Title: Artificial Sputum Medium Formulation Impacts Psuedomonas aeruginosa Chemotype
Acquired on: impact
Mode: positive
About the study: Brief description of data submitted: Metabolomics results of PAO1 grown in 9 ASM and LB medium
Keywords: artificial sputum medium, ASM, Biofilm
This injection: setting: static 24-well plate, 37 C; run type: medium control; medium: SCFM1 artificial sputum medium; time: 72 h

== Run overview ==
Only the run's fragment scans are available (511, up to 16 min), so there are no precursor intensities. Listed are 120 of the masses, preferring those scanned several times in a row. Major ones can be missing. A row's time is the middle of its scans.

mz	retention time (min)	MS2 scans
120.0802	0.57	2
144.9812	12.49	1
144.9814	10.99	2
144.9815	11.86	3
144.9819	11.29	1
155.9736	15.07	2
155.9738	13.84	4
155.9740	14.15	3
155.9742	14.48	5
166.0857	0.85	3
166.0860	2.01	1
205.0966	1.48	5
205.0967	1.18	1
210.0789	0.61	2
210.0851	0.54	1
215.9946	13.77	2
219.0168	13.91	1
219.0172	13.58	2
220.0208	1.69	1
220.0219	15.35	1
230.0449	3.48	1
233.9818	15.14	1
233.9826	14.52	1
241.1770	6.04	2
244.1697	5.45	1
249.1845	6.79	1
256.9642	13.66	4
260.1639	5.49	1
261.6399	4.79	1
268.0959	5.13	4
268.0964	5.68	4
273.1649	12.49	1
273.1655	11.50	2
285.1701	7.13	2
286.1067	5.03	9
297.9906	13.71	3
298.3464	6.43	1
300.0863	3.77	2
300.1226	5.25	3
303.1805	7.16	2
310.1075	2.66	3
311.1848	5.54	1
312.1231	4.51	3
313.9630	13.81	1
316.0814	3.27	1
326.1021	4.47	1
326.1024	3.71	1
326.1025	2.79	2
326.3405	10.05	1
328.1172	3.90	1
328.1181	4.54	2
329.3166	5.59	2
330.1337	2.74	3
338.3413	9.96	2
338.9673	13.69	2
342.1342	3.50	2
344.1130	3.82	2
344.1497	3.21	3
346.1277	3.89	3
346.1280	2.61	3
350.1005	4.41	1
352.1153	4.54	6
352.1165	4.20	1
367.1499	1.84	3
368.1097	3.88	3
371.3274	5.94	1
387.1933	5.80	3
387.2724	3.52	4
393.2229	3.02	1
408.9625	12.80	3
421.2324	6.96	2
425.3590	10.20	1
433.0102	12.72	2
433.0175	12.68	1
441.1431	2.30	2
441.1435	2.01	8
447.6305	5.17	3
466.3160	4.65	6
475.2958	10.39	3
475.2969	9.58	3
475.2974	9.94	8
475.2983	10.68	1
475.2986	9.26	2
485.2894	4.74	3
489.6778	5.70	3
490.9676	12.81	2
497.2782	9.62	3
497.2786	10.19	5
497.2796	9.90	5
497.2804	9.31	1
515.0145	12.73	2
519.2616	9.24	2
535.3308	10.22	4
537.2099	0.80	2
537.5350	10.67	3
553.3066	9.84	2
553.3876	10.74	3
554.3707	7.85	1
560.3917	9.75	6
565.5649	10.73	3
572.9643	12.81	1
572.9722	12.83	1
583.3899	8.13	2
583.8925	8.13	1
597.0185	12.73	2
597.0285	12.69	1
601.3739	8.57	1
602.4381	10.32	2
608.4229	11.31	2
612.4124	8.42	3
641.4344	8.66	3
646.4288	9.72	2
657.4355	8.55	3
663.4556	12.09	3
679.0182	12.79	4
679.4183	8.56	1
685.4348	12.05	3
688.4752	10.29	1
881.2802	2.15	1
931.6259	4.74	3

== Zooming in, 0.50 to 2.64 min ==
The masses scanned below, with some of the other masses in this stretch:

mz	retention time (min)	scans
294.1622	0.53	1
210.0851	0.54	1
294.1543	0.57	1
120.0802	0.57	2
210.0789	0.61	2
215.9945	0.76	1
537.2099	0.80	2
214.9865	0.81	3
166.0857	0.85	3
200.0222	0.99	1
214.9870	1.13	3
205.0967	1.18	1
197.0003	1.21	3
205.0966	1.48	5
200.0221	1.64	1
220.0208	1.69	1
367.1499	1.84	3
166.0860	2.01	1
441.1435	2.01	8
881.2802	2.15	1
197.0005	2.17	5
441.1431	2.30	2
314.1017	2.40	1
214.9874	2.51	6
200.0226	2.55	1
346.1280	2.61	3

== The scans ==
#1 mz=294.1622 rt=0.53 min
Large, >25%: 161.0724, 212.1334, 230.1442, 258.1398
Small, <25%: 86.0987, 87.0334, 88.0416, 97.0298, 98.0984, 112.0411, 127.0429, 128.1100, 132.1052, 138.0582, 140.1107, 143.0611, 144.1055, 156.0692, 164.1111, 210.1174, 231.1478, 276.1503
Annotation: Neutral losses: H2O to 276.1503, 2 H2O to 258.1398.

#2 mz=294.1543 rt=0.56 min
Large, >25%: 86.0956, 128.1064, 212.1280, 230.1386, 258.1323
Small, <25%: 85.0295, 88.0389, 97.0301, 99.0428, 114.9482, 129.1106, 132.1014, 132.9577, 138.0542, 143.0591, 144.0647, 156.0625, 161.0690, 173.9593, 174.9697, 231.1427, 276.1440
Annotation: Ion C12H24NO7+, likely [M+H]+ of C12H23NO7; structure open. (p = 0.82).
Peak formulas, by exact mass:
85.0295 C4H5O2+
86.0956 C5H12N+
88.0389 C3H6NO2+
99.0428 C5H7O2+
128.1064 C7H14NO+
132.1014 C6H14NO2+
138.0542 C7H8NO2+
144.0647 C6H10NO3+
212.1280 C11H18NO3+
230.1386 C11H20NO4+ loss of CH2O2 + H2O
258.1323 C12H20NO5+ loss of 2 H2O
276.1440 C12H22NO6+ loss of H2O

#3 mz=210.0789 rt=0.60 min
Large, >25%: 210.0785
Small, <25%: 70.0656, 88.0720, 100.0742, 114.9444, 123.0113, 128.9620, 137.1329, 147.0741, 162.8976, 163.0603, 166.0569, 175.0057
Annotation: Ion formula C7H16NO4S+; adduct and structure open. A better scan would help confirm this.

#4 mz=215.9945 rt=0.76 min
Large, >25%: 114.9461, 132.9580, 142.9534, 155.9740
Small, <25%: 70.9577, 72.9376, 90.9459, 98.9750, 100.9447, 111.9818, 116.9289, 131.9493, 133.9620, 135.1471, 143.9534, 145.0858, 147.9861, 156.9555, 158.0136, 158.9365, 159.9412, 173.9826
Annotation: Reads as inorganic or metal-containing ion. (p = 0.80)

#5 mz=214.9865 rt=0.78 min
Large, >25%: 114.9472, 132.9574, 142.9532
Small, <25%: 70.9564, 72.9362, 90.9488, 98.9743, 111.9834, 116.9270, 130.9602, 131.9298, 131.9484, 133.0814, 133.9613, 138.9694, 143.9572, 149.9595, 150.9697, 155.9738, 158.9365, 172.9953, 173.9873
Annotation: Reads as inorganic or metal-containing ion. (p = 0.80)

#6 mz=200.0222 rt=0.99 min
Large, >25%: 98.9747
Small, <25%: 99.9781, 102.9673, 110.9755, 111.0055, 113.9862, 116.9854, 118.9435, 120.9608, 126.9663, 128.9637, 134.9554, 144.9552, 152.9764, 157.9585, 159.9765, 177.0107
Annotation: Reads as inorganic or metal-containing ion. (p = 0.80)

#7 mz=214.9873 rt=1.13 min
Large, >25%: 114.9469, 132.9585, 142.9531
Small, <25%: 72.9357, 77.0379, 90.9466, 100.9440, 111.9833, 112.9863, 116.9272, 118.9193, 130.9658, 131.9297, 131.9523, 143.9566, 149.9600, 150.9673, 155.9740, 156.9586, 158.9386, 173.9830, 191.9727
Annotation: Reads as inorganic or metal-containing ion. (p = 0.80)

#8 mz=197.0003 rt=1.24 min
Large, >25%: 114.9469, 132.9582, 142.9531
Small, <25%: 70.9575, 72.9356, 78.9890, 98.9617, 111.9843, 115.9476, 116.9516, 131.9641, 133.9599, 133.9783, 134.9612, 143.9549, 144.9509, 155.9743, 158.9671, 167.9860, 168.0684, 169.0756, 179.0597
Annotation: Reads as inorganic or metal-containing ion. (p = 0.80)

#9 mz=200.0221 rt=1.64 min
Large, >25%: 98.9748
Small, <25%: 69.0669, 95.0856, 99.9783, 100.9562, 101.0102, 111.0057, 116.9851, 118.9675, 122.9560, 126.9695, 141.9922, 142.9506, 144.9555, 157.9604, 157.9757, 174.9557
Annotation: Reads as inorganic or metal-containing ion. (p = 0.80)

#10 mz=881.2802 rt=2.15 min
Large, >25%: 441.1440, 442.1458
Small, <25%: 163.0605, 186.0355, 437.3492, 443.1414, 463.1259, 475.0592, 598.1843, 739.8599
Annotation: [2M+H]+ of C18H24N4O7S; best candidate, uncertain: Cc1cc(C)nc(NS(=O)(=O)c2ccc(NC3OC(CO)C(O)C(O)C3O)cc2)n1. Another ion of the same compound would help confirm this. (p = 0.60)

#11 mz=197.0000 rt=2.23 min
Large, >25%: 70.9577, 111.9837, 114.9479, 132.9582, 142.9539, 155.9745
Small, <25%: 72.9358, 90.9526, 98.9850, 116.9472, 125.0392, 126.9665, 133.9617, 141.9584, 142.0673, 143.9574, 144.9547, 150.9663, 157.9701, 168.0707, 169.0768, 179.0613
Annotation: Reads as inorganic or metal-containing ion. (p = 0.80)

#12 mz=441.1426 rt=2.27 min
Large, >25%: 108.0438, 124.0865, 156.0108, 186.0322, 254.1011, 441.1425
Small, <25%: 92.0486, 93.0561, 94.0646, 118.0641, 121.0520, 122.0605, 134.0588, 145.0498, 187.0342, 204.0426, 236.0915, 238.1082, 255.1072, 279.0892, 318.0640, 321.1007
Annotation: [M+H]+ of C18H24N4O7S, probably Cc1cc(C)nc(NS(=O)(=O)c2ccc(NC3OC(CO)C(O)C(O)C3O)cc2)n1. (p = 0.77).
Peak formulas, by exact mass:
92.0486 C6H6N+
94.0646 C6H8N+
108.0438 C6H6NO+
118.0641 C8H8N+
122.0605 C7H8NO+
124.0865 C6H10N3+ from *Nc1nc(C)cc(C)n1
134.0588 C8H8NO+
156.0108 C6H6NO2S+
236.0915 C12H14NO4+
318.0640 C12H16NO7S+ from *S(=O)(=O)c1ccc(NC2OC(CO)C(O)C(O)C2O)cc1
441.1425 C18H25N4O7S+ (precursor)
Structure candidates for C18H24N4O7S [M+H]+, most likely first:
Cc1cc(C)nc(NS(=O)(=O)c2ccc(NC3OC(CO)C(O)C(O)C3O)cc2)n1 77%
other 23%

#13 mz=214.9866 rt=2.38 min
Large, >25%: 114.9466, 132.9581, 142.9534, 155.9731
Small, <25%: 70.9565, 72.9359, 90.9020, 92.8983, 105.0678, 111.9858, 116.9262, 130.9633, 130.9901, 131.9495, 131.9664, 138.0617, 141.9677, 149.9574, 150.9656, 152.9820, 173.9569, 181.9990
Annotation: Reads as inorganic or metal-containing ion. (p = 0.80)

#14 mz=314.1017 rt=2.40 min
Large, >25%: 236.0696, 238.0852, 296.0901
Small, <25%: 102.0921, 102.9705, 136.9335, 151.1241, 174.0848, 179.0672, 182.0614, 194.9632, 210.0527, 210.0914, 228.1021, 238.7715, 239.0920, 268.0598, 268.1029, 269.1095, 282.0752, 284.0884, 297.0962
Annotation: Ion formula probably C17H16NO5+. (p = 0.63).
Peak formulas, by exact mass:
210.0527 C13H8NO2+
210.0914 C14H12NO+
228.1021 C14H14NO2+ loss of C3H2O3
236.0696 C15H10NO2+ loss of C2H6O3
238.0852 C15H12NO2+ loss of C2H4O3
268.0598 C15H10NO4+ loss of C2H6O
282.0752 C16H12NO4+ loss of CH4O
296.0901 C17H14NO4+ loss of H2O

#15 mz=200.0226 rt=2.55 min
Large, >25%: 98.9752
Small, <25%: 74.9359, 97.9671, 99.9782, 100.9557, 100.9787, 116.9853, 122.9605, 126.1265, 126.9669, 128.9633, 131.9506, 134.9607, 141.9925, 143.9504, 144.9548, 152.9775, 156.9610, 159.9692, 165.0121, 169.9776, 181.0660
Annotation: Reads as inorganic or metal-containing ion. (p = 0.80)

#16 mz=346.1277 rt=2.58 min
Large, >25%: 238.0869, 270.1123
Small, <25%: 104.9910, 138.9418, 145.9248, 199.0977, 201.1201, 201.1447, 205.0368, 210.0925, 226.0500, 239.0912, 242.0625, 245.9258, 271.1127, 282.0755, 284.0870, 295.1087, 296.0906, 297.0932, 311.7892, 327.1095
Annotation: Ion formula probably C18H20NO6+. (p = 0.80).
Peak formulas, by exact mass:
210.0925 C14H12NO+
226.0500 C13H8NO3+
238.0869 C15H12NO2+
270.1123 C16H16NO3+ loss of C2H4O3
282.0755 C16H12NO4+
296.0906 C17H14NO4+

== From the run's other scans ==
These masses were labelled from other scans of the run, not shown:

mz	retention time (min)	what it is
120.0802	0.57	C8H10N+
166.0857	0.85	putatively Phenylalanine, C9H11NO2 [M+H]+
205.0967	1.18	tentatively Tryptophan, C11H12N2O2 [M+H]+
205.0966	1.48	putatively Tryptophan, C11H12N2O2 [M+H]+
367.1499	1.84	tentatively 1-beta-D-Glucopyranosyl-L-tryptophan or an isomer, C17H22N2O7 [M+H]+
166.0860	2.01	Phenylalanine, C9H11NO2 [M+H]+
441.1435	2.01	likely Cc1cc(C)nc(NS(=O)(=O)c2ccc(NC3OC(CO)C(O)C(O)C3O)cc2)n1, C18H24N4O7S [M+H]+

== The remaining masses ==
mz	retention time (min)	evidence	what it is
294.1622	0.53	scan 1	unlabelled
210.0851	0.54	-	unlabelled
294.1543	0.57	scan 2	probably C12H23NO7 [M+H]+
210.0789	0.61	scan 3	probably C7H16NO4S+
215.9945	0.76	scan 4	probably an inorganic or metal-containing ion
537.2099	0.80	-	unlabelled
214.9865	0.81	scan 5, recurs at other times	probably an inorganic or metal-containing ion (perhaps background, or a peak's tail)
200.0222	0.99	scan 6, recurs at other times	probably an inorganic or metal-containing ion (perhaps background, or a peak's tail)
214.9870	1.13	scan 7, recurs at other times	probably an inorganic or metal-containing ion (perhaps background, or a peak's tail)
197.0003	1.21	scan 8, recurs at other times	probably an inorganic or metal-containing ion (perhaps background, or a peak's tail)
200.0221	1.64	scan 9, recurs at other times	probably an inorganic or metal-containing ion (perhaps background, or a peak's tail)
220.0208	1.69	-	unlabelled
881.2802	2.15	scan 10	tentatively Cc1cc(C)nc(NS(=O)(=O)c2ccc(NC3OC(CO)C(O)C(O)C3O)cc2)n1, C18H24N4O7S [2M+H]+
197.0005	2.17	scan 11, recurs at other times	probably an inorganic or metal-containing ion (perhaps background, or a peak's tail)
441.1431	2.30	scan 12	likely Cc1cc(C)nc(NS(=O)(=O)c2ccc(NC3OC(CO)C(O)C(O)C3O)cc2)n1, C18H24N4O7S [M+H]+
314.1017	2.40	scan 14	tentatively C17H16NO5+
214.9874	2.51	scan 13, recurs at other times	probably an inorganic or metal-containing ion (perhaps background, or a peak's tail)
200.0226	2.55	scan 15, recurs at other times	probably an inorganic or metal-containing ion (perhaps background, or a peak's tail)
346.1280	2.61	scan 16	tentatively C18H20NO6+